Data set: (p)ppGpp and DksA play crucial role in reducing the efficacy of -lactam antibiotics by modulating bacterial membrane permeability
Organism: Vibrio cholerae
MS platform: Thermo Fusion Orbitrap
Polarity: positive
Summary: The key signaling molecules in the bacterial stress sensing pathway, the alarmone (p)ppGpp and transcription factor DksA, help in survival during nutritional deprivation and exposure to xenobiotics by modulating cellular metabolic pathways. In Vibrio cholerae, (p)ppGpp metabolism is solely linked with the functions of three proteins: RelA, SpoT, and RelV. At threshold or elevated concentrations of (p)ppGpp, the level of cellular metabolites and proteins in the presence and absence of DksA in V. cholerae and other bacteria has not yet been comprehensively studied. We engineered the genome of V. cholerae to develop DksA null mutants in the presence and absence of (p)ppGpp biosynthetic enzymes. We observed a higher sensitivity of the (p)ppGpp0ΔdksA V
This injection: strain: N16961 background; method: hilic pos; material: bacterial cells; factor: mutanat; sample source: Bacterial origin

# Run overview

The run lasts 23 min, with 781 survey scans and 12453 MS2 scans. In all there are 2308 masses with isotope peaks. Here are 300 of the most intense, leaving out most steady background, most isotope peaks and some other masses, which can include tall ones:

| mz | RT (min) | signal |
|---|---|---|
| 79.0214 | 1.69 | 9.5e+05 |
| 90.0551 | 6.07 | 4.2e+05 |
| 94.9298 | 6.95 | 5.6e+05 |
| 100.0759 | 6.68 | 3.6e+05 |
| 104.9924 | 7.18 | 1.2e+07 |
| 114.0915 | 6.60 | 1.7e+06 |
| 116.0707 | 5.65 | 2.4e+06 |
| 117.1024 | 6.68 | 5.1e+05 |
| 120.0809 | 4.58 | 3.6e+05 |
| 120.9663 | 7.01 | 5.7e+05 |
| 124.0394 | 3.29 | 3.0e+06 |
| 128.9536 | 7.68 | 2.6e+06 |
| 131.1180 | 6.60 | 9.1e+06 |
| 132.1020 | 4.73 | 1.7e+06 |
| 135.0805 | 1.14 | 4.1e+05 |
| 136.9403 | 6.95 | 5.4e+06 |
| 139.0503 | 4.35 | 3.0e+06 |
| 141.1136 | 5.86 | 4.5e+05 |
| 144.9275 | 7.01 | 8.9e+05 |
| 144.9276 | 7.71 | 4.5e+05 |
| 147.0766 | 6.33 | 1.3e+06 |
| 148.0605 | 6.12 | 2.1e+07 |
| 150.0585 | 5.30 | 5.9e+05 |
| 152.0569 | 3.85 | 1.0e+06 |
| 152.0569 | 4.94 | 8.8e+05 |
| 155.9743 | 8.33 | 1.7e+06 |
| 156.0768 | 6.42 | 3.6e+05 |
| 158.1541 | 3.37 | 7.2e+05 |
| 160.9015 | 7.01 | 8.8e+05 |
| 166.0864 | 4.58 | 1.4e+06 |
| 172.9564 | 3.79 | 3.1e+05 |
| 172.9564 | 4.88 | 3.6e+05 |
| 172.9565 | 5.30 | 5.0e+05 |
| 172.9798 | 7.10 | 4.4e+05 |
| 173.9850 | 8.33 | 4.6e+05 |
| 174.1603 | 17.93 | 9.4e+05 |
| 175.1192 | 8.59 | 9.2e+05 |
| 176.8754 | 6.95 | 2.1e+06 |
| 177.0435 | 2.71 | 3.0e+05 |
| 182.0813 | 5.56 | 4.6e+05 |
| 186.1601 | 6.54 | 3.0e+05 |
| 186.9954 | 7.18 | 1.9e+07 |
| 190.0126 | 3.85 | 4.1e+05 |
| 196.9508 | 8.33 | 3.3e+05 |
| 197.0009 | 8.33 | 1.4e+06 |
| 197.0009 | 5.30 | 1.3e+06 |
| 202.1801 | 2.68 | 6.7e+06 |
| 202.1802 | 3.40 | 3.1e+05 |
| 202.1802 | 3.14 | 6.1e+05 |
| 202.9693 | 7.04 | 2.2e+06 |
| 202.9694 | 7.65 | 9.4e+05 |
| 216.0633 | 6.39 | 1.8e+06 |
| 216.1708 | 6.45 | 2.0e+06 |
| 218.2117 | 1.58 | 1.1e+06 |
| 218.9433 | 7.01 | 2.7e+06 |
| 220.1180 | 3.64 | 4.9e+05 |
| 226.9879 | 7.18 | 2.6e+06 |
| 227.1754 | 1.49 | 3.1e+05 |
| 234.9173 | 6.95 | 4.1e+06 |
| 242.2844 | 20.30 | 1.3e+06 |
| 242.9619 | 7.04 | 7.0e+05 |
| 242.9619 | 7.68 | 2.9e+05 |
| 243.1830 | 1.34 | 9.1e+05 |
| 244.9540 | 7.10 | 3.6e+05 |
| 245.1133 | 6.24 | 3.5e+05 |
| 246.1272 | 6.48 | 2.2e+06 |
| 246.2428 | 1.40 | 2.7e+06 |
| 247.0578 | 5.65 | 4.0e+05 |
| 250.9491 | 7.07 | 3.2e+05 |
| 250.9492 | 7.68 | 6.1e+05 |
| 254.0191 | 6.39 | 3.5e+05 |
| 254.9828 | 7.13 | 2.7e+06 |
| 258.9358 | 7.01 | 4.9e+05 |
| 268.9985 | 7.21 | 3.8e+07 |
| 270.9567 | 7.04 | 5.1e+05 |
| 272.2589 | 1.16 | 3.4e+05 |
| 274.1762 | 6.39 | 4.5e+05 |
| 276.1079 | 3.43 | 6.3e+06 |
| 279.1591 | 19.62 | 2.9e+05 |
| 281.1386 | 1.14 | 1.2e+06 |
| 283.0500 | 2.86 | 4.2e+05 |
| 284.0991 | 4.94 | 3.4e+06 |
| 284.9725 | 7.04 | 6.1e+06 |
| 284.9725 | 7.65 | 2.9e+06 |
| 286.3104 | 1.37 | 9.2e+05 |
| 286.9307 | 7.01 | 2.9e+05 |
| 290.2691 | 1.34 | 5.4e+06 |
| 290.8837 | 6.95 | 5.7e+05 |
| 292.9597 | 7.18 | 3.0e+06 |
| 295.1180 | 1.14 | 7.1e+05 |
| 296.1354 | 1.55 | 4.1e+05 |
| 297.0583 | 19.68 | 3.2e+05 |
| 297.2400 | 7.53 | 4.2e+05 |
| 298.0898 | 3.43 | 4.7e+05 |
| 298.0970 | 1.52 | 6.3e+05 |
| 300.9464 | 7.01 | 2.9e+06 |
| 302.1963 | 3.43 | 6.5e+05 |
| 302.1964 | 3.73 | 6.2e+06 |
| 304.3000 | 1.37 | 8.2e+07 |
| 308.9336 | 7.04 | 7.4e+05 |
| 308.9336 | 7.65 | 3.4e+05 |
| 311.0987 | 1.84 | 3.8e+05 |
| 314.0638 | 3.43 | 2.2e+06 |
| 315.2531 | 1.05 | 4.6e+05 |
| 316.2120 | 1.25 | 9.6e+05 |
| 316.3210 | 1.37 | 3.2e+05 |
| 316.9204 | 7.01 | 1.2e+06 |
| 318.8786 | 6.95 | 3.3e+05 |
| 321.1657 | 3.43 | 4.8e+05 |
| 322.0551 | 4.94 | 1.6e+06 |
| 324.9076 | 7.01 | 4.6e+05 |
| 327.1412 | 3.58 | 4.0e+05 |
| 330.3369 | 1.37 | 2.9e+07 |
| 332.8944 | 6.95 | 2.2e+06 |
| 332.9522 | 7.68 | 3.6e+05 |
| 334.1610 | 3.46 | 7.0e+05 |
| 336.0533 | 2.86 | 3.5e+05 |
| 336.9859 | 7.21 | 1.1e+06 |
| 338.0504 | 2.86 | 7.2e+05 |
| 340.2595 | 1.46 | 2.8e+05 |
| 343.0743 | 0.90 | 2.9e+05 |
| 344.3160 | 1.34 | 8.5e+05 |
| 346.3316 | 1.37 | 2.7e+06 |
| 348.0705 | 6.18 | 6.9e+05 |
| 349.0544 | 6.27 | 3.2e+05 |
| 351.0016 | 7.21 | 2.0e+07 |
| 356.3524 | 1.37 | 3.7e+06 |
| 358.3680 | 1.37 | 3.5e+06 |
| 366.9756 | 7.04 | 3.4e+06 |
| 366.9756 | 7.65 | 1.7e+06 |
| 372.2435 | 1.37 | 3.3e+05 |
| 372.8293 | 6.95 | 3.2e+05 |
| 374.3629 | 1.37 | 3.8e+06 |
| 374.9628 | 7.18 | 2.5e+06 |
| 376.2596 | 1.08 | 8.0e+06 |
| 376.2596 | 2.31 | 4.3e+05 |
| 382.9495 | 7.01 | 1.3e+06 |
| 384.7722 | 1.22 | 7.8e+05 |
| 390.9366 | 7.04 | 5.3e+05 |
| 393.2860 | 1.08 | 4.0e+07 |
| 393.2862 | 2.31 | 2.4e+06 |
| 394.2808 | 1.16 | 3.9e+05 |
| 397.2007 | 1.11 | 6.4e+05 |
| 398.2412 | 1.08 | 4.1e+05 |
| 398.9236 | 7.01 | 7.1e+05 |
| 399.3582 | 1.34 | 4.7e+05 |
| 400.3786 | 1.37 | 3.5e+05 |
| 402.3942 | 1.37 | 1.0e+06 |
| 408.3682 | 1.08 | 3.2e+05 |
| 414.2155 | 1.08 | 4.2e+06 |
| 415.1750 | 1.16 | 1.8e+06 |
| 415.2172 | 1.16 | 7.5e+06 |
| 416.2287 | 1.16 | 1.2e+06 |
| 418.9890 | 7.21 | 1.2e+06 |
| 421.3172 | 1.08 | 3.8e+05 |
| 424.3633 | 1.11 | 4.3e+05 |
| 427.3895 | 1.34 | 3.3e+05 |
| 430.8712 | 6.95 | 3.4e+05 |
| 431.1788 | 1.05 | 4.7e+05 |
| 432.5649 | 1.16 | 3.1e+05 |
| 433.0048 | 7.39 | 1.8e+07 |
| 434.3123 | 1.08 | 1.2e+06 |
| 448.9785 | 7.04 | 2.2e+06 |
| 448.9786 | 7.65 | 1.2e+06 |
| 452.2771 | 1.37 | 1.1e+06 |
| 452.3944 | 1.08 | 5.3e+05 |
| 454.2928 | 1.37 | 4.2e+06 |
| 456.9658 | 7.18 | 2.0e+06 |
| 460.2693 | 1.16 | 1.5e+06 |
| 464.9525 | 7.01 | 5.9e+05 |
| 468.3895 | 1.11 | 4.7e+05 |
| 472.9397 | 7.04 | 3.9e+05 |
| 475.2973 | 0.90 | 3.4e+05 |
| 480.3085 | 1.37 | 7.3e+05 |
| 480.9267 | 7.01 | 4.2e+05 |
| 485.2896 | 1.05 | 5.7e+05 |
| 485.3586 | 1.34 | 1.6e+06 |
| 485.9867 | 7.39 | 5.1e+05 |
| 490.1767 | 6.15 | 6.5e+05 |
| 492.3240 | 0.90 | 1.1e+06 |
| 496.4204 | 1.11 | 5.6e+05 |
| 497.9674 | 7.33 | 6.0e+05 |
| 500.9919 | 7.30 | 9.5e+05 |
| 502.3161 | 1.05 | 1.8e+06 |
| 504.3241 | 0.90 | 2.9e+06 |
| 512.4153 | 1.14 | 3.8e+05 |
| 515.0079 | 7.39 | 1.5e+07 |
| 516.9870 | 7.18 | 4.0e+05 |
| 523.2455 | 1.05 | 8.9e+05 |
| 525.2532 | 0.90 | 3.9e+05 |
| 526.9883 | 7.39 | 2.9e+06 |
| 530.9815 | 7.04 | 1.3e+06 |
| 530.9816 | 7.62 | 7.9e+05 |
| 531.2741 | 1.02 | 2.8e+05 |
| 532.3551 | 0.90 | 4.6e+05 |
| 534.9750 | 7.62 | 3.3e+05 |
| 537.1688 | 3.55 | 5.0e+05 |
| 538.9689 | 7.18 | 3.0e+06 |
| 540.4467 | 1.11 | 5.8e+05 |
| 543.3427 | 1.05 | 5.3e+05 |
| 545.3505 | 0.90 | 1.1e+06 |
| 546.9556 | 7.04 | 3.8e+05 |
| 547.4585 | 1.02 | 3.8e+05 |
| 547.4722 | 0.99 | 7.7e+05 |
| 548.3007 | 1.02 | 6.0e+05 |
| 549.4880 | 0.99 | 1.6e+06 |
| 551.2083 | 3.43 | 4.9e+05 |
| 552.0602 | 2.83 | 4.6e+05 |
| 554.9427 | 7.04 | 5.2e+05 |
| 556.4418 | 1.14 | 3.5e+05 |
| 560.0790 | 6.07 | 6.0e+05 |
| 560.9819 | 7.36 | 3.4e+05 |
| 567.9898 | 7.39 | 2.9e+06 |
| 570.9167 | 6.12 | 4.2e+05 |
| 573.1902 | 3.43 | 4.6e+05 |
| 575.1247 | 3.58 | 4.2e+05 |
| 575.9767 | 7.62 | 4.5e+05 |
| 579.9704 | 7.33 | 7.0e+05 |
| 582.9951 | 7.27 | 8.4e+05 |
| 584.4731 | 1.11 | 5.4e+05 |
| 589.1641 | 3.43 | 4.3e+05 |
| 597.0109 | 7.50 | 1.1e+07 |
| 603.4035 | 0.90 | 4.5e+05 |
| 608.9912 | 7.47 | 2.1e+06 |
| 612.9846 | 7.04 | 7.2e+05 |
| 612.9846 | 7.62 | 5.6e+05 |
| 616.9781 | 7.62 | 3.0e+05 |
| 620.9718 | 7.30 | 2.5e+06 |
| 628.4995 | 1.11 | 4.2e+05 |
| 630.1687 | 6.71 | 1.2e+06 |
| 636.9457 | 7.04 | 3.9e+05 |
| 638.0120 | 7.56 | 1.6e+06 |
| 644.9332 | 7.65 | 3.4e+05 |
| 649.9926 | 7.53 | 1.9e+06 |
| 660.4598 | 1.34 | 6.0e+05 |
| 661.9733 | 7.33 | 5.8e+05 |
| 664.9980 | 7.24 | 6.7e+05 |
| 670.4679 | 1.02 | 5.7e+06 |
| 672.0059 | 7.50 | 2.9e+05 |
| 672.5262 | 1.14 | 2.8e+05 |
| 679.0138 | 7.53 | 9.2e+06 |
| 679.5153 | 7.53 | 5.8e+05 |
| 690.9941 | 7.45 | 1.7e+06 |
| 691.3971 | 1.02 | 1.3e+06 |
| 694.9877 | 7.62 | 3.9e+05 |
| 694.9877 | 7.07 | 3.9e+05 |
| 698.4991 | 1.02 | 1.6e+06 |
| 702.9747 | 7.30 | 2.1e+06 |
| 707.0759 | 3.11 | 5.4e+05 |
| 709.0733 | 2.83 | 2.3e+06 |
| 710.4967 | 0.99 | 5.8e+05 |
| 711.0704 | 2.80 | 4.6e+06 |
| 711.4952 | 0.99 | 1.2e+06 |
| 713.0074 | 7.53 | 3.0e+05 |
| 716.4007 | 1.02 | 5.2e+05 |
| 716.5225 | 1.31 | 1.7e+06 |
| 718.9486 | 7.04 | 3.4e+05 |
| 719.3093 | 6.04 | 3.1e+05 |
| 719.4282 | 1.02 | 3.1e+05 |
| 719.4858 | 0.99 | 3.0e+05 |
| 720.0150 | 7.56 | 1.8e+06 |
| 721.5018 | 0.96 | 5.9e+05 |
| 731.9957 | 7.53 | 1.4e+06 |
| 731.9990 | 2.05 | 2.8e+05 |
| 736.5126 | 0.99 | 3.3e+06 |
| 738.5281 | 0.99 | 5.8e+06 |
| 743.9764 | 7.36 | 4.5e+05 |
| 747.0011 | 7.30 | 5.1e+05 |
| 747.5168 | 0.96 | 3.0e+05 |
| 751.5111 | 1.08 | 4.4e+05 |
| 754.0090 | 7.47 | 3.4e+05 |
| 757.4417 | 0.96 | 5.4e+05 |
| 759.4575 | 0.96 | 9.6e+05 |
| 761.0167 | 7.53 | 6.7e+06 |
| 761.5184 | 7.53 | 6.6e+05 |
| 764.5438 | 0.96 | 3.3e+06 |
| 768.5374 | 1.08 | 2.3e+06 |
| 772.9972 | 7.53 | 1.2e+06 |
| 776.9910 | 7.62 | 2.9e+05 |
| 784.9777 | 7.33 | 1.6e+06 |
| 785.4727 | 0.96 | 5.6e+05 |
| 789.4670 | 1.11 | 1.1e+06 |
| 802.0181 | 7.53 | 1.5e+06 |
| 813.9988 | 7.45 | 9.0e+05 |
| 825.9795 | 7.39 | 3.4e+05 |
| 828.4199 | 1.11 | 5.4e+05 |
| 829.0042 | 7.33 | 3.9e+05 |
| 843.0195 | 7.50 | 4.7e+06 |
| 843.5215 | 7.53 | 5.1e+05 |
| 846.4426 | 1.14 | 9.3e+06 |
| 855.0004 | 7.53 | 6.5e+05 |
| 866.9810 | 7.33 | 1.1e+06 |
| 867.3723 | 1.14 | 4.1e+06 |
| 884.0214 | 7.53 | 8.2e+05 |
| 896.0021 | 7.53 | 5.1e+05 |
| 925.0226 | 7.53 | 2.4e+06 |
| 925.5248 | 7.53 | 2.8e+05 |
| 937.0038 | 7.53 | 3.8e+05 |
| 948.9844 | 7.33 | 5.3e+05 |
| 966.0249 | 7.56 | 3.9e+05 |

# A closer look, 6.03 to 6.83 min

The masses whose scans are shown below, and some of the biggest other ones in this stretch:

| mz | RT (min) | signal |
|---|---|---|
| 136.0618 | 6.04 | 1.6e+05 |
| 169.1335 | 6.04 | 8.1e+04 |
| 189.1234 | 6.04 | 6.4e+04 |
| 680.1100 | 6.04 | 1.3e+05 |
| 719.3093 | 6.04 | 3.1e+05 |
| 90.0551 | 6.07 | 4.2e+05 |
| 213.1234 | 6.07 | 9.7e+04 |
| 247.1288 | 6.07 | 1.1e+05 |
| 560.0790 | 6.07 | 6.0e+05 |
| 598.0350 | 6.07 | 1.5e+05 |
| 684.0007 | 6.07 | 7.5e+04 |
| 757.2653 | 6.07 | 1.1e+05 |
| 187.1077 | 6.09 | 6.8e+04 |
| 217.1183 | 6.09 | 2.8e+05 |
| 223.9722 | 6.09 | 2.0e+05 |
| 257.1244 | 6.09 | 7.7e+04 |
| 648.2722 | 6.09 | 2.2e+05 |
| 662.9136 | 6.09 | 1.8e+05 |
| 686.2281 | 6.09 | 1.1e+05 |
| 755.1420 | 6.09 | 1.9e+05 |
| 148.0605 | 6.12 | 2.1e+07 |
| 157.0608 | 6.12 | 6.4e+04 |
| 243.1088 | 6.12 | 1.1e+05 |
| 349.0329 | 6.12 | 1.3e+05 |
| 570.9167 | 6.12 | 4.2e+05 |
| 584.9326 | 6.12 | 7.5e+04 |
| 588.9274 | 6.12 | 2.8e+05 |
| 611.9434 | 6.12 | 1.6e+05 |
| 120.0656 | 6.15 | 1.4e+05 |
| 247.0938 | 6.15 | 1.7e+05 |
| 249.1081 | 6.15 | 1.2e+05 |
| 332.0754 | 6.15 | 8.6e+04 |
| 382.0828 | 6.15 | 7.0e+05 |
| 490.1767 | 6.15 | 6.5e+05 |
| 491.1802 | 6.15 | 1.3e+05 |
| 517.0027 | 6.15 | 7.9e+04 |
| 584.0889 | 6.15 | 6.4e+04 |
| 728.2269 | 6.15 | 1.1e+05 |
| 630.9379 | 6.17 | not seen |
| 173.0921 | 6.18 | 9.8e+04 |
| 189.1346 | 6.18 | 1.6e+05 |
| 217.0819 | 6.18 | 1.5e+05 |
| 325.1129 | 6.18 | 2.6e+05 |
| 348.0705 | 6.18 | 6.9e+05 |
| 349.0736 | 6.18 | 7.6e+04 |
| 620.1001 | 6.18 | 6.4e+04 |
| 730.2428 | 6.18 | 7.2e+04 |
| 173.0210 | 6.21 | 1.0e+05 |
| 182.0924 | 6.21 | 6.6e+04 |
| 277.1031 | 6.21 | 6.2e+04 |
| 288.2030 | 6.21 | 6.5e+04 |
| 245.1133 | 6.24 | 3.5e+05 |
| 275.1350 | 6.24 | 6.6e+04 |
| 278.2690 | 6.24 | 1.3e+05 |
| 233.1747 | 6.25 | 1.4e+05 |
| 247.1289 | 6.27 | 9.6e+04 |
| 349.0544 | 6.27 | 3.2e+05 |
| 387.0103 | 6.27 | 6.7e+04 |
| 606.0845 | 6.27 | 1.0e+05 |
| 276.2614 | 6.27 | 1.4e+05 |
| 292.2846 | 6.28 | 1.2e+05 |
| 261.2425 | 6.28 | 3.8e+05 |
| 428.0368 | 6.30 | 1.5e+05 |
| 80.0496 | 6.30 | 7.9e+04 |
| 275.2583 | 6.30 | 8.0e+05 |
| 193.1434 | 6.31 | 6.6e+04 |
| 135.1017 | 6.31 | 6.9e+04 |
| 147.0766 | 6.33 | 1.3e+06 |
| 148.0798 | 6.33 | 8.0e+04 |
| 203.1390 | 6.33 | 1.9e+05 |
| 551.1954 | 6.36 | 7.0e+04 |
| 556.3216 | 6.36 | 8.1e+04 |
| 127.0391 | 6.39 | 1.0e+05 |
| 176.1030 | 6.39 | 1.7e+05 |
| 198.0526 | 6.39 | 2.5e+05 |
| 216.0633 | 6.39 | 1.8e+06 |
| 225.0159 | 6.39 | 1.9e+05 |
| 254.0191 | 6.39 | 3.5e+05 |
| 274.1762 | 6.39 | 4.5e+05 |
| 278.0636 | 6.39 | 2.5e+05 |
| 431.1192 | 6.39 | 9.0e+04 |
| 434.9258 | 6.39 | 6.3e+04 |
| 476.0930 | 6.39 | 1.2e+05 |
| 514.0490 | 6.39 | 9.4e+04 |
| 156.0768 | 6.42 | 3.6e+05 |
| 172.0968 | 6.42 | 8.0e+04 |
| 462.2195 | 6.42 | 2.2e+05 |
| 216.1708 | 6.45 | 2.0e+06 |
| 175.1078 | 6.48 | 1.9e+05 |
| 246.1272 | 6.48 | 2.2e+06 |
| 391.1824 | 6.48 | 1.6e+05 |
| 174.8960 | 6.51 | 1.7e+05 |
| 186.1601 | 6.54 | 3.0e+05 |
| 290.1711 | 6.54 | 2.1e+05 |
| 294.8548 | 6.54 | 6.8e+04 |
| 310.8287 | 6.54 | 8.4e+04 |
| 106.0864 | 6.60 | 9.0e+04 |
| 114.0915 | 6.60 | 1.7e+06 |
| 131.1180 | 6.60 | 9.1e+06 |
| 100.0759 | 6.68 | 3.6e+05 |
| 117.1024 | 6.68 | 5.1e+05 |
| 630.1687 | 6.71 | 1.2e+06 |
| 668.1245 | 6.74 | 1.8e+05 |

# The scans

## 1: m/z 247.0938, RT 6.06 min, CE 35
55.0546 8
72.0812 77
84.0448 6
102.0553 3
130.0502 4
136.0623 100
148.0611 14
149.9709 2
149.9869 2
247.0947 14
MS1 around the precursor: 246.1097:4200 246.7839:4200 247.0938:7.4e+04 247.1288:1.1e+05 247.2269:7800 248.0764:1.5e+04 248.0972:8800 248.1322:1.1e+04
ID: Ion formula C10H11N6O2+; adduct and structure open. This scan alone may not settle the call. Confidence 0.93. The spectrum may be mixed.
Peak assignments: 55.0546 C4H7+ | 84.0448 C4H6NO+ | 136.0623 C5H6N5+ | 247.0947 precursor
Structure candidates for C10H10N6O2 [M+H]+, most likely first: 0.08 Nc1ncnc2c1ncn2C1CCC(=O)NC1=O (in silico) | 0.04 O=C1CCC(C(=O)Nc2ncnc3nc[nH]c23)N1 (in silico) | 0.88 something else

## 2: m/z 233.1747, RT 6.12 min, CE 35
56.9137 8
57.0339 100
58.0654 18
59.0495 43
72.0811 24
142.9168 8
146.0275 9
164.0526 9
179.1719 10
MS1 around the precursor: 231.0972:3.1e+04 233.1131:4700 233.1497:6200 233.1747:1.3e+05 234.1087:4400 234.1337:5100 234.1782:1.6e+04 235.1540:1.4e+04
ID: Ion formula C12H25O4+; adduct and structure open. This scan alone may not settle the call. Confidence 0.95.
Peak assignments: 57.0339 C3H5O+ | 59.0495 C3H7O+
Structure candidates, most likely first: 0.06 3-[3-(3-prop-2-enoxypropoxy)propoxy]propan-1-ol, C=CCOCCCOCCCOCCCO as [M+H]+ | 0.06 Tetrapropylene glycol, CC(O)COC(C)COC(C)COC(C)CO as [M+H-H2O]+ | 0.04 CC=COC(C)COCC(C)OCC(C)O as [M+H]+ (in silico) | 0.84 something else

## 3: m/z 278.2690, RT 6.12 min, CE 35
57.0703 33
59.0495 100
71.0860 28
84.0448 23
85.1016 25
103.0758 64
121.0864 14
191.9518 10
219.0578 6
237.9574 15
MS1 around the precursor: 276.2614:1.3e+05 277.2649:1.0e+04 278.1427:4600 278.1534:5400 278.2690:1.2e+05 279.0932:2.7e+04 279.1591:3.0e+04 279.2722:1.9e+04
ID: [M+NH4]+ of C15H32O3; a weak lead is 1-[2-(2-methoxyethoxy)ethoxy]decane, CCCCCCCCCCOCCOCCOC or something close to it. Confidence 0.50. Class: Organooxygen compounds.
Peak assignments: 57.0703 C4H9+ | 59.0495 C3H7O+ | 71.0860 C5H11+ | 85.1016 C6H13+ | 103.0758 C5H11O2+ | 121.0864 C5H13O3+

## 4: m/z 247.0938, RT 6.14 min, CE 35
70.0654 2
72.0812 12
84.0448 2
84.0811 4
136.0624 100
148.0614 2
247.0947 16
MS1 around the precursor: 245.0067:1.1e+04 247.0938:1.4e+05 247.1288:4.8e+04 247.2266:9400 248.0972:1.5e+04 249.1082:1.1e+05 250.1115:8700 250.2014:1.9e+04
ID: Ion formula C10H11N6O2+; adduct and structure open. This scan alone may not settle the call. Confidence 0.93.
Peak assignments: 136.0624 C5H6N5+ | 247.0947 precursor
Structure candidates for C10H10N6O2 [M+H]+, most likely first: 0.07 Nc1ncnc2c1ncn2C1CCC(=O)NC1=O (in silico) | 0.05 O=C1CCC(C(=O)Nc2ncnc3nc[nH]c23)N1 (in silico) | 0.88 something else

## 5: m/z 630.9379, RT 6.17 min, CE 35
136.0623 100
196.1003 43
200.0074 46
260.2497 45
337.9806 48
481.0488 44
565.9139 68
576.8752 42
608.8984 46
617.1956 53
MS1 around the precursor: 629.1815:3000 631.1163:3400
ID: Likely inorganic or metal-containing ion. This scan alone may not settle the call. Confidence 0.78.

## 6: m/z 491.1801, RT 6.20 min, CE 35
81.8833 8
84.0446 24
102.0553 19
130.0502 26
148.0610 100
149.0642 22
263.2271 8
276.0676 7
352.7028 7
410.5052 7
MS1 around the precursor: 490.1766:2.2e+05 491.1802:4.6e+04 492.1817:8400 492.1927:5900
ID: No confident match or formula.

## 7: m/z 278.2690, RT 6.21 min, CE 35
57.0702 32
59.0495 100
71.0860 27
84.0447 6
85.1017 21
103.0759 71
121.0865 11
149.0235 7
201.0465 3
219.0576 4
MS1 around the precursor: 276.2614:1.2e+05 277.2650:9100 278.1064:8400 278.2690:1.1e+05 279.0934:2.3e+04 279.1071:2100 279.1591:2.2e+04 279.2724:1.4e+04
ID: [M+NH4]+ of C15H32O3; a weak lead is 1-[2-(2-methoxyethoxy)ethoxy]decane, CCCCCCCCCCOCCOCCOC or something close to it. Confidence 0.52.
Peak assignments: 57.0702 C4H9+ | 59.0495 C3H7O+ | 71.0860 C5H11+ | 85.1017 C6H13+ | 103.0759 C5H11O2+ | 121.0865 C5H13O3+

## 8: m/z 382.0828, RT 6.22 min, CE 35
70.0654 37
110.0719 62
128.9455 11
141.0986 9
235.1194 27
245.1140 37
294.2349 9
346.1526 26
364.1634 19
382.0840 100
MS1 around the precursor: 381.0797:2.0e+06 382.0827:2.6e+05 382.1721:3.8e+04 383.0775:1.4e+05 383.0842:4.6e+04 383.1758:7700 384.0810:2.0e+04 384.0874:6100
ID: Unassigned.

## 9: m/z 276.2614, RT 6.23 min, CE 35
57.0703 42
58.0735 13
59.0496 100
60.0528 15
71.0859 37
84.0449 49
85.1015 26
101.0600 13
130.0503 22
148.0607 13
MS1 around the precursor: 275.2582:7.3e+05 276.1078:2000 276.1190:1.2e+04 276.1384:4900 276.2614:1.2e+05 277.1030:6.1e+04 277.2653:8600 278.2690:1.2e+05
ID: C16H35O3+; most likely C16H34O3 as [M+H]+. No structure assigned. What was isolated is the M+1 isotope of that ion. Confidence 0.92.

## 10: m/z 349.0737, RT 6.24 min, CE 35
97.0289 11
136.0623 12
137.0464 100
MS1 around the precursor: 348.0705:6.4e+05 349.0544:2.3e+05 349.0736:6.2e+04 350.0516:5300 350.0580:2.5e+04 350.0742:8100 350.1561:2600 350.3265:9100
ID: [M+H]+ of C10H14N5O7P; a weak lead is adenosine 5'-monophosphate, Nc1ncnc2c1ncn2C1OC(COP(=O)(O)O)C(O)C1O or something close to it. What was isolated is the M+1 isotope of that ion. Confidence 0.55. The spectrum may be mixed.

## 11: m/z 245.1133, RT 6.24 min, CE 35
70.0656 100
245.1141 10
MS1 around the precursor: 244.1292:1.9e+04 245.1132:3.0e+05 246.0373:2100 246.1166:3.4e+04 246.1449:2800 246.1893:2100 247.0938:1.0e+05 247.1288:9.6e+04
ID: [M+H]+ of C10H16N2O5; a weak lead is Prolylglutamic acid, O=C(O)CCC(NC(=O)C1CCCN1)C(=O)O or something close to it. Confidence 0.68. Class: Carboxylic acids and derivatives. This scan alone may not settle the call.
Peak assignments: 70.0656 C4H8N+ | 245.1141 precursor

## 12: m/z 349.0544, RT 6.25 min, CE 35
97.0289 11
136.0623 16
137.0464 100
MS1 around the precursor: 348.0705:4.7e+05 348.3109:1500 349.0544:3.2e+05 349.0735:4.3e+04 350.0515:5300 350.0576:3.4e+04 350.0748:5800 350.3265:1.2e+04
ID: [M+H]+ of C10H13N4O8P; best candidate, uncertain: Inosine-5'-monophosphate, O=c1nc[nH]c2c1ncn2C1OC(COP(=O)(O)O)C(O)C1O. Confidence 0.68.
Peak assignments: 97.0289 C5H5O2+ | 137.0464 C5H5N4O+
Structure candidates for C10H13N4O8P [M+H]+, most likely first: 0.68 Inosine-5'-monophosphate, O=c1nc[nH]c2c1ncn2C1OC(COP(=O)(O)O)C(O)C1O | 0.32 something else

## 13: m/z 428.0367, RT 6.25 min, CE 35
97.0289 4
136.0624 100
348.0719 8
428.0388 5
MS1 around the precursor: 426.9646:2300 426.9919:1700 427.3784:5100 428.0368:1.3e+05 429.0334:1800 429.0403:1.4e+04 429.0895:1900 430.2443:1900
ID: Ion formula C10H16N5O10P2+; adduct and structure open. Confidence 1.00.
Peak assignments: 97.0289 C5H5O2+ | 136.0624 C5H6N5+ | 348.0719 C10H15N5O7P+ | 428.0388 precursor

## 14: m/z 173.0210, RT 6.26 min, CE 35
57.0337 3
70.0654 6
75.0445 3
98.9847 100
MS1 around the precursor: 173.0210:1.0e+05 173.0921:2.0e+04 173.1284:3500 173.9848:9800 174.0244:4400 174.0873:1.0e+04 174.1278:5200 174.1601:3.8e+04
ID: [M+H]+ of C3H9O6P; best candidate, uncertain: Glycerol 3-phosphate, O=P(O)(O)OCC(O)CO. Confidence 0.52.
Peak assignments: 98.9847 H4O4P+
Structure candidates for C3H9O6P [M+H]+, most likely first: 0.52 Glycerol 3-phosphate, O=P(O)(O)OCC(O)CO | 0.13 Glycerol 2-phosphate, O=P(O)(O)OC(CO)CO | 0.35 something else

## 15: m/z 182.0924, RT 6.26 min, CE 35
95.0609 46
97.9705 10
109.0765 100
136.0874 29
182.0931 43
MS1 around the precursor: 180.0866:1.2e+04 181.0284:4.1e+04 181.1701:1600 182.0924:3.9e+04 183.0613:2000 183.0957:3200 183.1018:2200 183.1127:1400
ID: C8H12N3O2+; most likely C8H11N3O2 as [M+H]+. No structure assigned. Confidence 0.97.
Peak assignments: 95.0609 C5H7N2+ | 109.0765 C6H9N2+ | 136.0874 C7H10N3+ | 182.0931 precursor
Structure candidates for C8H11N3O2 [M+H]+, most likely first: 0.36 CC1NC(C(=O)O)Cc2[nH]cnc21 | 0.10 CC1(C(=O)O)Cc2nc[nH]c2CN1 | 0.04 CC1(C(=O)O)NCCc2[nH]cnc21 | 0.03 Cn1cnc2c1CC(C(=O)O)NC2 | 0.47 something else

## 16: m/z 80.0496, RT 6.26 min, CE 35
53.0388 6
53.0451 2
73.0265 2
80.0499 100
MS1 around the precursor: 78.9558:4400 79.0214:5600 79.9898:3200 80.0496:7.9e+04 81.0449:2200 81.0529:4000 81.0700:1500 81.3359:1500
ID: Ion formula C5H6N+; adduct and structure open. Confidence 1.00.
Peak assignments: 53.0388 C4H5+ | 80.0499 precursor

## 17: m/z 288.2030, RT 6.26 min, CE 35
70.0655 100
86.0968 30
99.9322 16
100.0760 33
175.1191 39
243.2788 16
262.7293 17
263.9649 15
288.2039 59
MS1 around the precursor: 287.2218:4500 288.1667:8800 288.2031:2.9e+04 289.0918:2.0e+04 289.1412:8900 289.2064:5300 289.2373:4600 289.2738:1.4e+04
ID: Best ion formula, uncertain: C12H26N5O3+. Confidence 0.73.
Peak assignments: 70.0655 C4H8N+ | 86.0968 C5H12N+ | 100.0760 C5H10NO+ | 175.1191 C6H15N4O2+ | 288.2039 precursor

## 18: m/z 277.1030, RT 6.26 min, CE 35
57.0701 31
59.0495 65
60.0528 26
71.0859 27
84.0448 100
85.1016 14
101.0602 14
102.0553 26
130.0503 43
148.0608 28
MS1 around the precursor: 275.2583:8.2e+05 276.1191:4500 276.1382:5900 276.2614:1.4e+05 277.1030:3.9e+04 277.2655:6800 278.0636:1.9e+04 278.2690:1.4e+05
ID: C10H17N2O7+; most likely C10H16N2O7 as [M+H]+. No structure assigned. This scan alone may not settle the call. Confidence 0.91.
Peak assignments: 57.0701 C4H9+ | 59.0495 C3H7O+ | 71.0859 C5H11+ | 84.0448 C4H6NO+ | 85.1016 C6H13+ | 101.0602 C5H9O2+ | 102.0553 C4H8NO2+ | 130.0503 C5H8NO3+ | 148.0608 C5H10NO4+
Structure candidates for C10H16N2O7 [M+H]+, most likely first: 0.20 .gamma.-Glutamyl-L-glutamic Acid, NC(CCC(=O)NC(CCC(=O)O)C(=O)O)C(=O)O | 0.07 Glu-glu, NC(CCC(=O)O)C(=O)NC(CCC(=O)O)C(=O)O | 0.73 something else

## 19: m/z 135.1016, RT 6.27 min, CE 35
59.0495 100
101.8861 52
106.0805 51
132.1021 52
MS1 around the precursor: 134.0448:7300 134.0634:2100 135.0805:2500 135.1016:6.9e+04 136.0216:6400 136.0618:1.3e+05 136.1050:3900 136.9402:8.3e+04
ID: C6H15O3+; most likely C6H14O3 as [M+H]+. No structure assigned.

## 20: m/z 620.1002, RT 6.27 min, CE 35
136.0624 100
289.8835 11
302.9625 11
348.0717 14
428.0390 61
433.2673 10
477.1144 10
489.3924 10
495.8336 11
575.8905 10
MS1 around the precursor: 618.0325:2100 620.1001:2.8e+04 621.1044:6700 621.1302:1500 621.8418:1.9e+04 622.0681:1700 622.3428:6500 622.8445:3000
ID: [M+H]+ of C17H27N5O16P2; probably ADP-glycero-manno-heptose, Nc1ncnc2c1ncn2C1OC(COP(=O)(O)OP(=O)(O)OC2OC(C(O)CO)C(O)C(O)C2O)C(O)C1O or a near isomer. Confidence 0.76.
Peak assignments: 136.0624 C5H6N5+

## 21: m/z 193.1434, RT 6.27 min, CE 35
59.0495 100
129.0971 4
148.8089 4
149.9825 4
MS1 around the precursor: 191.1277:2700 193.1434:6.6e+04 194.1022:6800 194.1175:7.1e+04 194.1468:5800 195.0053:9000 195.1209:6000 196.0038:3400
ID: Ion formula C9H21O4+; adduct and structure open. Confidence 0.96.
Peak assignments: 59.0495 C3H7O+

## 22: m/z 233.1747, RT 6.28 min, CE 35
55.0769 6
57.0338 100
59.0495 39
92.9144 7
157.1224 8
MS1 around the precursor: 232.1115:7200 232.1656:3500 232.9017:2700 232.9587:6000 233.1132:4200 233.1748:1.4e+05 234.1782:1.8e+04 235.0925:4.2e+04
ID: Ion formula C12H25O4+; adduct and structure open. Confidence 0.97.
Peak assignments: 57.0338 C3H5O+ | 59.0495 C3H7O+ | 157.1224 C9H17O2+
Structure candidates, most likely first: 0.06 Tetrapropylene glycol, CC(O)COC(C)COC(C)COC(C)CO as [M+H-H2O]+ | 0.04 3-[3-(3-prop-2-enoxypropoxy)propoxy]propan-1-ol, C=CCOCCCOCCCOCCCO as [M+H]+ | 0.03 CC=COC(C)COCC(C)OCC(C)O as [M+H]+ (in silico) | 0.87 something else

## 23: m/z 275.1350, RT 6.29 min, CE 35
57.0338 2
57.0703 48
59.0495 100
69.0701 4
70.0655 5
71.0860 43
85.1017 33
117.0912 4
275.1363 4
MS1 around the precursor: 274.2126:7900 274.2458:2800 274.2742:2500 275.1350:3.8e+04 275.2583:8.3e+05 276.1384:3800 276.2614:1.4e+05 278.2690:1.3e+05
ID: C10H19N4O5+; most likely C10H18N4O5 as [M+H]+. No structure assigned. Confidence 0.93. Class: Carboxylic acids and derivatives. This scan alone may not settle the call. The spectrum may be mixed.
Peak assignments: 57.0703 C4H9+ | 59.0495 C3H7O+ | 70.0655 C4H8N+ | 71.0860 C5H11+ | 85.1017 C6H13+ | 117.0912 C6H13O2+ | 275.1363 precursor

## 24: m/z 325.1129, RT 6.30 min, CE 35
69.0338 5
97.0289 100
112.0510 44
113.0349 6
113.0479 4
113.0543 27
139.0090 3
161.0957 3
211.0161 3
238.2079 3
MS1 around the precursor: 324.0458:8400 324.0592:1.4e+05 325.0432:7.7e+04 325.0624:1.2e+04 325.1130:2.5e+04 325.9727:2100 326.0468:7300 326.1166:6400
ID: Ion formula C12H21O10+; adduct and structure open. Another ion of the same compound would help confirm this. Confidence 0.94.
Peak assignments: 69.0338 C4H5O+ | 97.0289 C5H5O2+

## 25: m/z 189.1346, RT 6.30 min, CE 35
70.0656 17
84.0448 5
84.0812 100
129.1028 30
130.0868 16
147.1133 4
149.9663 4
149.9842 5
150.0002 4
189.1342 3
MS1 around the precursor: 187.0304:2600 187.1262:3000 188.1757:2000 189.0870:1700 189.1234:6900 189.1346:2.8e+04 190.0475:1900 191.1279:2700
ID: Ion formula C7H17N4O2+; adduct and structure open. Confidence 1.00.
Peak assignments: 70.0656 C4H8N+ | 84.0448 C4H6NO+ | 84.0812 C5H10N+ | 129.1028 C6H13N2O+ | 130.0868 C6H12NO2+ | 147.1133 C6H15N2O2+ | 189.1342 precursor

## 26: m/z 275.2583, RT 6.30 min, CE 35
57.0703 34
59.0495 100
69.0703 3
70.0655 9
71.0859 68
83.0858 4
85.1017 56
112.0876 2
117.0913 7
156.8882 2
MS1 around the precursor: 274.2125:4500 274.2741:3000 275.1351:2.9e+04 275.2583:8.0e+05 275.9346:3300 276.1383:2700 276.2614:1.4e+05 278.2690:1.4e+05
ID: C16H35O3+; most likely C16H34O3 as [M+H]+. No structure assigned. Confidence 0.99.
Peak assignments: 57.0703 C4H9+ | 59.0495 C3H7O+ | 71.0859 C5H11+ | 83.0858 C6H11+ | 85.1017 C6H13+ | 117.0913 C6H13O2+
Structure candidates for C16H34O3 [M+H]+, most likely first: 0.11 1-(1-decoxypropan-2-yloxy)propan-2-ol, CCCCCCCCCCOCC(C)OCC(C)O | 0.08 CC(C)CCCC(C)CCOCC(C)OCC(C)O (in silico) | 0.81 something else

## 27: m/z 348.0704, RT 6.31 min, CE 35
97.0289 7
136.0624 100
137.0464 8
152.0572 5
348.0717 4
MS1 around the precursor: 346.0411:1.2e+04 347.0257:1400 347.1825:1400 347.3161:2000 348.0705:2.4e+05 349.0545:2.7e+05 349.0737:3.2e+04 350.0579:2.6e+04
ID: [M+H]+ of C10H14N5O7P, probably adenosine 5'-monophosphate, Nc1ncnc2c1ncn2C1OC(COP(=O)(O)O)C(O)C1O. Confidence 0.81.
Peak assignments: 97.0289 C5H5O2+ | 136.0624 C5H6N5+ protonated adenine | 137.0464 C5H5N4O+ | 152.0572 C5H6N5O+ | 348.0717 precursor
Structure candidates for C10H14N5O7P [M+H]+, most likely first: 0.81 adenosine 5'-monophosphate, Nc1ncnc2c1ncn2C1OC(COP(=O)(O)O)C(O)C1O | 0.03 3'-AMP, Nc1ncnc2c1ncn2C1OC(CO)C(OP(=O)(O)O)C1O | 0.16 something else

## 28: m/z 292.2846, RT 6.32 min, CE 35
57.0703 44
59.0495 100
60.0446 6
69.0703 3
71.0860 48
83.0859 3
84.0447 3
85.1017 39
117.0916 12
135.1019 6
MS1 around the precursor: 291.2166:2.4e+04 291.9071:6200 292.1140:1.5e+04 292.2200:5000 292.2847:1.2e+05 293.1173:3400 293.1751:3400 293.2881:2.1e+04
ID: C16H38NO3+; most likely C16H34O3 as [M+NH4]+. No structure assigned. Confidence 0.95.
Peak assignments: 57.0703 C4H9+ | 59.0495 C3H7O+ | 71.0860 C5H11+ | 85.1017 C6H13+ | 117.0916 C6H13O2+ | 135.1019 C6H15O3+

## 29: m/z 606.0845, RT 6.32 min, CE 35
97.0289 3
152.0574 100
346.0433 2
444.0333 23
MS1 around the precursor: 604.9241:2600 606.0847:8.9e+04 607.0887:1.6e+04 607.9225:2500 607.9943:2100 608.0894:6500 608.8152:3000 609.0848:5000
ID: Losses from the precursor: C6H10O5 to 444.0333.

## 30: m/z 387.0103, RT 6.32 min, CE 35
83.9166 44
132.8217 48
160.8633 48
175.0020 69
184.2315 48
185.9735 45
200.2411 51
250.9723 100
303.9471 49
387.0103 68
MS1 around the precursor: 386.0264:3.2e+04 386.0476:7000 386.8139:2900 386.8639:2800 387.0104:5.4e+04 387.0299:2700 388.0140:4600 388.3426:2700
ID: Appears at about the same time as scan 12, and together they fit one molecule, C10H13N4O8P, as [M+H]+ there and [M+K]+ here. [M+K]+ of C10H13N4O8P; best candidate, uncertain: Inosine-5'-monophosphate, O=c1nc[nH]c2c1ncn2C1OC(COP(=O)(O)O)C(O)C1O.

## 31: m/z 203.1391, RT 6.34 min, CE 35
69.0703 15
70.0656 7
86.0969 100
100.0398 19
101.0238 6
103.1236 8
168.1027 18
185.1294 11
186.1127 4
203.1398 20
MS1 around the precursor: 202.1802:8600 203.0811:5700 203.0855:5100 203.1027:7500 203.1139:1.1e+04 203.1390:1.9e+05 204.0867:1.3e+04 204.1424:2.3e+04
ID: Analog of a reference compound (NCCCCNC(=O)CCC(=O)O); mass difference +14.0157, +CH2. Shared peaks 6, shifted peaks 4. Likely C9H18N2O3, observed as [M+H]+. Probably one more CH2 (methylated form or homolog); the site is not known. The link is tentative.
Peak assignments: 69.0703 C5H9+ | 86.0969 C5H12N+ | 100.0398 C4H6NO2+ | 101.0238 C4H5O3+ | 168.1027 C9H14NO2+ | 186.1127 C9H16NO3+ | 203.1398 precursor

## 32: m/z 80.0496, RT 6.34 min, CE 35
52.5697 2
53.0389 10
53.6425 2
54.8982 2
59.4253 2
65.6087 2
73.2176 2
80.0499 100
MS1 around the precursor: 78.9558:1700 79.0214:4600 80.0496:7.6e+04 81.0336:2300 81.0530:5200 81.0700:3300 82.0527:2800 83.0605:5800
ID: Ion formula C5H6N+; adduct and structure open. This scan alone may not settle the call.

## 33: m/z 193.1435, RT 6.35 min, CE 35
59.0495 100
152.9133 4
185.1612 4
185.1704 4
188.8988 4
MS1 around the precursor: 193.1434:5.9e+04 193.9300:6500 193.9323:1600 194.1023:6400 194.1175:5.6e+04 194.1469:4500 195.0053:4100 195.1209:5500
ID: Ion formula C9H21O4+; adduct and structure open. Confidence 0.97.
Peak assignments: 59.0495 C3H7O+

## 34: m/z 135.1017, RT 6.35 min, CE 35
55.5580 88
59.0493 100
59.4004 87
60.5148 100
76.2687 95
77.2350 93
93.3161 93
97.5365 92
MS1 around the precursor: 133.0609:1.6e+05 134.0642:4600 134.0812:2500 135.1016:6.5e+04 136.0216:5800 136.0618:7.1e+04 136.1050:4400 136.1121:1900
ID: Ion formula C6H15O3+; adduct and structure open. This scan alone may not settle the call. Some main peaks are unassigned, so the spectrum may be mixed.

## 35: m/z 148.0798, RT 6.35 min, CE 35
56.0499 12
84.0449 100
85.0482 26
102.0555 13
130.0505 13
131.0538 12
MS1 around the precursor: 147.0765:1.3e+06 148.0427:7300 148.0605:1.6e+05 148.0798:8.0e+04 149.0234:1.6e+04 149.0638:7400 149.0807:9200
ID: [M+H]+ of C5H10N2O3, probably Glutamine, NC(=O)CCC(N)C(=O)O. Confidence 0.85. Class: Carboxylic acids and derivatives. What was isolated is the M+1 isotope of that ion. The spectrum may be mixed.

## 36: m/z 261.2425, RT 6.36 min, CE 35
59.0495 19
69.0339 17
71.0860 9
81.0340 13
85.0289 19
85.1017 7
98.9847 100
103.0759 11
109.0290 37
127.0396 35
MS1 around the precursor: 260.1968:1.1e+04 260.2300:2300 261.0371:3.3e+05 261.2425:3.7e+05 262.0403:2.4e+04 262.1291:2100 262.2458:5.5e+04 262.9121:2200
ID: Ion formula C15H33O3+; adduct and structure open. This scan alone may not settle the call.

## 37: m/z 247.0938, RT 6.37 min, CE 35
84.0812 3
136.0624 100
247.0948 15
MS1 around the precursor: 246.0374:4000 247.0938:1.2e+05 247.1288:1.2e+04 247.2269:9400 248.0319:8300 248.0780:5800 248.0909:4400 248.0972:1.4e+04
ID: Ion formula C10H11N6O2+; adduct and structure open. Confidence 0.95.
Peak assignments: 136.0624 C5H6N5+ | 247.0948 precursor
Structure candidates for C10H10N6O2 [M+H]+, most likely first: 0.09 Nc1ncnc2c1ncn2C1CCC(=O)NC1=O (in silico) | 0.06 O=C1CCC(C(=O)Nc2ncnc3nc[nH]c23)N1 (in silico) | 0.85 something else

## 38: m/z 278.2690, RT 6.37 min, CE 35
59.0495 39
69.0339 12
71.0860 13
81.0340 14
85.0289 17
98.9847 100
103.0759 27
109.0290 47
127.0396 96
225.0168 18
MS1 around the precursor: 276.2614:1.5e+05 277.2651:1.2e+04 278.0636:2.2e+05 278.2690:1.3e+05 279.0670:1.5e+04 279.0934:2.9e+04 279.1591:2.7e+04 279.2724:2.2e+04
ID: Best ion formula, uncertain: C15H36NO3+. The spectrum may be mixed.

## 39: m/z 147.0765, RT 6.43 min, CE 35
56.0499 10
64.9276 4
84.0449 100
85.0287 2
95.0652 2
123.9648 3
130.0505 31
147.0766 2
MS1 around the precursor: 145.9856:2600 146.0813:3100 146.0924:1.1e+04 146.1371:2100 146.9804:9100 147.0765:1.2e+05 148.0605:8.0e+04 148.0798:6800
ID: Ion formula C5H11N2O3+; adduct and structure open. Possibly formed in the source. Confidence 1.00.
Peak assignments: 56.0499 C3H6N+ | 84.0449 C4H6NO+ | 130.0505 C5H8NO3+ | 147.0766 precursor

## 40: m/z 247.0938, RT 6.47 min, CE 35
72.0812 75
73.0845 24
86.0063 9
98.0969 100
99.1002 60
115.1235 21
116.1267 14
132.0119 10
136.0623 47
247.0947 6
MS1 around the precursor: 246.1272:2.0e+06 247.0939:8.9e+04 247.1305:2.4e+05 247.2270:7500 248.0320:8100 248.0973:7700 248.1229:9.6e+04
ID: Ion formula C10H11N6O2+; adduct and structure open. This scan alone may not settle the call. Some main peaks are unassigned, so the spectrum may be mixed. The spectrum may be mixed.

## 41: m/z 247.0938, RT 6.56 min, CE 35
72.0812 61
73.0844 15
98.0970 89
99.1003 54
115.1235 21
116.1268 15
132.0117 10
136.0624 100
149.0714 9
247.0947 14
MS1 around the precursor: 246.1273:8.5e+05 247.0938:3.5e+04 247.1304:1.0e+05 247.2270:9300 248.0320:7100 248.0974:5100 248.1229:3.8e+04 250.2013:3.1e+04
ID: Best ion formula, uncertain: C10H11N6O2+. This scan alone may not settle the call. Some main peaks are unassigned, so the spectrum may be mixed. The spectrum may be mixed.

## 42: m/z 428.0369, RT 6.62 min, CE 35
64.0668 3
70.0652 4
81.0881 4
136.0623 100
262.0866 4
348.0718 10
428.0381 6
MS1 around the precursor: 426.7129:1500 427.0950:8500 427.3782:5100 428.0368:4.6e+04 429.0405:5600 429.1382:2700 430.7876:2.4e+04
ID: [M+H]+ of C10H15N5O10P2; probably Adenosine 5'-diphosphate, Nc1ncnc2c1ncn2C1OC(COP(=O)(O)OP(=O)(O)O)C(O)C1O or a near isomer. Confidence 0.72. Class: Purine nucleotides.
Peak assignments: 70.0652 C4H8N+ | 136.0623 C5H6N5+ | 348.0718 C10H15N5O7P+ | 428.0381 precursor
Structure candidates for C10H15N5O10P2 [M+H]+, most likely first: 0.35 Adenosine 5'-diphosphate, Nc1ncnc2c1ncn2C1OC(COP(=O)(O)OP(=O)(O)O)C(O)C1O | 0.06 Adenosine 3',5'-diphosphate, Nc1ncnc2c1ncn2C1OC(COP(=O)(O)O)C(OP(=O)(O)O)C1O | 0.59 something else

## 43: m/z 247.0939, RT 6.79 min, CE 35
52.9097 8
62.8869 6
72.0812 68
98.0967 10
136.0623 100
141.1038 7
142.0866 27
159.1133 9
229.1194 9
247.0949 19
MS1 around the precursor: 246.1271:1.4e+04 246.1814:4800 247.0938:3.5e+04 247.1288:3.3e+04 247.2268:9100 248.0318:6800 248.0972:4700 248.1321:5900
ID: Best ion formula, uncertain: C10H11N6O2+. This scan alone may not settle the call. Confidence 0.80. The spectrum may be mixed.
Peak assignments: 136.0623 C5H6N5+ | 247.0949 precursor

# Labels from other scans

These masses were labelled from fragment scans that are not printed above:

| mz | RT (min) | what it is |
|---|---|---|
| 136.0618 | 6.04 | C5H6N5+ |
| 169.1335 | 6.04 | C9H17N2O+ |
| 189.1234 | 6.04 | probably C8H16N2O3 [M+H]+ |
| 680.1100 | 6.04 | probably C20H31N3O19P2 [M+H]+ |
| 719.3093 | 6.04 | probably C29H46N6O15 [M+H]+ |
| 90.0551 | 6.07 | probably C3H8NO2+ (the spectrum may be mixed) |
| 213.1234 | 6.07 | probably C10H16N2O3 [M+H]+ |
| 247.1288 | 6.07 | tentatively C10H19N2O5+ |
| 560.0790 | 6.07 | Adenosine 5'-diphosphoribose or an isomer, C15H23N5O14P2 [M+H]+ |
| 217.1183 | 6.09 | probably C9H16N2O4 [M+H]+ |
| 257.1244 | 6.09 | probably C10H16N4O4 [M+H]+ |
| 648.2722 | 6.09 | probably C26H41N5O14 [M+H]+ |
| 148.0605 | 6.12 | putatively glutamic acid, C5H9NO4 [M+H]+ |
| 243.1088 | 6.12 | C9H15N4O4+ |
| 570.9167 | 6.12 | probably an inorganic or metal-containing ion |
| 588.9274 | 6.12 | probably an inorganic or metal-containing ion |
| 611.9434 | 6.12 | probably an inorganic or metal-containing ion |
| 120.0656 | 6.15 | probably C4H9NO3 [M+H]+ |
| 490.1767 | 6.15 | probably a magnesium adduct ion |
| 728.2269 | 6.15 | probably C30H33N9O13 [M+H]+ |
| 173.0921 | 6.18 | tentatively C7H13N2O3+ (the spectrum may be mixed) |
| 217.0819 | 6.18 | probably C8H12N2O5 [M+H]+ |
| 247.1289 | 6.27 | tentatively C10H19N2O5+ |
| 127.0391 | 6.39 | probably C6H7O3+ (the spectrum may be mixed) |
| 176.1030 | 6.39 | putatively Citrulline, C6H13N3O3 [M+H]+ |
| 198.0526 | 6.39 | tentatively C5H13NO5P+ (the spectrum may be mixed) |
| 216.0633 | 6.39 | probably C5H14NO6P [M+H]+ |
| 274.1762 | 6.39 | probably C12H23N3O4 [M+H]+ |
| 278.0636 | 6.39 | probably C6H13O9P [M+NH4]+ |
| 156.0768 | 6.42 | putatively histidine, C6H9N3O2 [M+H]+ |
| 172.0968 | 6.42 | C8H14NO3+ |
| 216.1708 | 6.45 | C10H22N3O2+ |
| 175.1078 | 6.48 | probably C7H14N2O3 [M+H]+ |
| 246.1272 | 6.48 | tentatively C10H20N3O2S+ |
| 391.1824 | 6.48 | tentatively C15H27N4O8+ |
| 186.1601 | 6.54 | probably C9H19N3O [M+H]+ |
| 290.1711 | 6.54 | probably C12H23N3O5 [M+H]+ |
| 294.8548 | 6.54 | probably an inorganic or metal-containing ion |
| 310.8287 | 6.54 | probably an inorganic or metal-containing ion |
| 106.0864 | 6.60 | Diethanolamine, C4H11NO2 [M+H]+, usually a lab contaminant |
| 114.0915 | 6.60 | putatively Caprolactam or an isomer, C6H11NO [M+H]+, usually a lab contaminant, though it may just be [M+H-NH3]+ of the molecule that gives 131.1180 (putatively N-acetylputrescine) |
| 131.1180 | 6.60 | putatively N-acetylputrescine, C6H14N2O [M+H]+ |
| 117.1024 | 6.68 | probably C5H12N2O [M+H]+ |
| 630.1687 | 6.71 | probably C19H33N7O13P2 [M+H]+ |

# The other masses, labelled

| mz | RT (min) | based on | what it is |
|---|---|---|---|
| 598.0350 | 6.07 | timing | probably [M+K]+ of the molecule that gives 560.0790 (Adenosine 5'-diphosphoribose or an isomer) |
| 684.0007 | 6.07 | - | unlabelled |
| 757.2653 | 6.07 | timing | probably [M+K]+ of the molecule that gives 719.3093 (C29H46N6O15) |
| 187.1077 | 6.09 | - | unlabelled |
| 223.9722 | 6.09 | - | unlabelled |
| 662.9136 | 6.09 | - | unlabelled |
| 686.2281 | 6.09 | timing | probably [M+K]+ of the molecule that gives 648.2722 (C26H41N5O14) |
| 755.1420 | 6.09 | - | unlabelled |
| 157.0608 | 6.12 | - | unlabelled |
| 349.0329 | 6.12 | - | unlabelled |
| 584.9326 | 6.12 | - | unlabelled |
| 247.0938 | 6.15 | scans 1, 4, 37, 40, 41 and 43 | probably C10H11N6O2+ (the spectrum may be mixed) |
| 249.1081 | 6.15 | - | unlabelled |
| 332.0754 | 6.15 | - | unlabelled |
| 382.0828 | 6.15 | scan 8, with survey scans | probably an isotope peak of 381.0797 |
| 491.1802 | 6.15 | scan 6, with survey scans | probably an isotope peak of 490.1767 |
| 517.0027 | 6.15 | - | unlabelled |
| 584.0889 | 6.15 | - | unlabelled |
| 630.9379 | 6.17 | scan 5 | probably an inorganic or metal-containing ion (not in the survey scan, so doubtful) |
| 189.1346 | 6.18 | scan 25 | C7H17N4O2+ |
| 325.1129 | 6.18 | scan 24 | probably C12H21O10+ |
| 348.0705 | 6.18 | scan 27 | likely adenosine 5'-monophosphate, C10H14N5O7P [M+H]+ |
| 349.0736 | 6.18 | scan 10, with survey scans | probably an isotope peak of 348.0705 |
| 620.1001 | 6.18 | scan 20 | likely ADP-glycero-manno-heptose or an isomer, C17H27N5O16P2 [M+H]+ |
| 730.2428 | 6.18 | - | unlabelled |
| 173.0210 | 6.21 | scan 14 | tentatively Glycerol 3-phosphate, C3H9O6P [M+H]+ |
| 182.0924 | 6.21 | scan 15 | probably C8H11N3O2 [M+H]+ |
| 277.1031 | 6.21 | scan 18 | probably C10H16N2O7 [M+H]+ |
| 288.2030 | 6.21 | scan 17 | tentatively C12H26N5O3+ |
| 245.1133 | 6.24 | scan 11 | tentatively Prolylglutamic acid or an isomer, C10H16N2O5 [M+H]+ |
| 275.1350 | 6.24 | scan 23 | probably C10H18N4O5 [M+H]+ (the spectrum may be mixed) |
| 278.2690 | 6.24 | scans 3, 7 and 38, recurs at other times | tentatively 1-[2-(2-methoxyethoxy)ethoxy]decane or an isomer, C15H32O3 [M+NH4]+, usually a lab contaminant (perhaps background, or a peak's tail) |
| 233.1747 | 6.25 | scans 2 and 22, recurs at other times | probably C12H25O4+ (perhaps background, or a peak's tail) |
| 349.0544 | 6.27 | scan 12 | tentatively Inosine-5'-monophosphate, C10H13N4O8P [M+H]+ |
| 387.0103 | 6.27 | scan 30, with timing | probably [M+K]+ of the molecule that gives 349.0544 (tentatively Inosine-5'-monophosphate) |
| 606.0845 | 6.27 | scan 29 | unlabelled |
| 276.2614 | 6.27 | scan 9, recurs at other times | perhaps an isotope peak of C16H35O3+ (perhaps background, or a peak's tail) |
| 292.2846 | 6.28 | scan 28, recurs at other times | probably C16H34O3 [M+NH4]+ (perhaps background, or a peak's tail) |
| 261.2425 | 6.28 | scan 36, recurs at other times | probably C15H33O3+ (perhaps background, or a peak's tail) |
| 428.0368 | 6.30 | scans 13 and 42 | likely Adenosine 5'-diphosphate or an isomer, C10H15N5O10P2 [M+H]+ |
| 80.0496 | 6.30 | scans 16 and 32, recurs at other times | C5H6N+ (perhaps background, or a peak's tail) |
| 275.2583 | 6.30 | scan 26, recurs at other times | probably C16H34O3 [M+H]+ (perhaps background, or a peak's tail) |
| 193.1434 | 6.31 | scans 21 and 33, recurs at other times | C9H21O4+ (perhaps background, or a peak's tail) |
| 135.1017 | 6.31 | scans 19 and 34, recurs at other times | probably C6H14O3 [M+H]+ (perhaps background, or a peak's tail) |
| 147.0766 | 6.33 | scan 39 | C5H11N2O3+ |
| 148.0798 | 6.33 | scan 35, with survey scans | probably an isotope peak of 147.0766 |
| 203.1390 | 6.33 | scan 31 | probably C9H18N2O3 [M+H]+ |
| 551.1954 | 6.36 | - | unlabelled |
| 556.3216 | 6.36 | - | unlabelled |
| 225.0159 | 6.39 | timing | probably [M+H-2H2O]+ of the molecule that gives 278.0636 (C6H13O9P) |
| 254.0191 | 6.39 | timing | probably [M+K]+ of the molecule that gives 216.0633 (C5H14NO6P) |
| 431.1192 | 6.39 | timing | probably [2M+H]+ of the molecule that gives 216.0633 (C5H14NO6P) |
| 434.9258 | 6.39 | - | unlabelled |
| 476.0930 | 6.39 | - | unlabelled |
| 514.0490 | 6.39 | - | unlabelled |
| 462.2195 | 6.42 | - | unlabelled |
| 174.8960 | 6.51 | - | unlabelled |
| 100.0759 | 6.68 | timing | probably [M+H-NH3]+ of the molecule that gives 117.1024 (C5H12N2O) |
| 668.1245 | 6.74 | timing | probably [M+K]+ of the molecule that gives 630.1687 (C19H33N7O13P2) |

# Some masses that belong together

- At 6.04 min, 2 masses probably come from one molecule, C29H46N6O15: 719.3093 [M+H]+ and 757.2653 [M+K]+.
- At 6.07 min, 2 masses probably come from one molecule, Adenosine 5'-diphosphoribose or an isomer (C15H23N5O14P2): 560.0790 [M+H]+ and 598.0350 [M+K]+.
- At 6.09 min, 2 masses probably come from one molecule, C26H41N5O14: 648.2722 [M+H]+ and 686.2281 [M+K]+.
- At 6.27 min, 2 masses probably come from one molecule, tentatively Inosine-5'-monophosphate (C10H13N4O8P): 349.0544 [M+H]+ and 387.0103 [M+K]+.
- At 6.39 min, 3 masses probably come from one molecule, C5H14NO6P: 216.0633 [M+H]+, 254.0191 [M+K]+ and 431.1192 [2M+H]+.
- At 6.39 min, 2 masses probably come from one molecule, C6H13O9P: 278.0636 [M+NH4]+ and 225.0159 [M+H-2H2O]+.
- At 6.68 min, 2 masses probably come from one molecule, C5H12N2O: 117.1024 [M+H]+ and 100.0759 [M+H-NH3]+.
- At 6.71 min, 2 masses probably come from one molecule, C19H33N7O13P2: 630.1687 [M+H]+ and 668.1245 [M+K]+.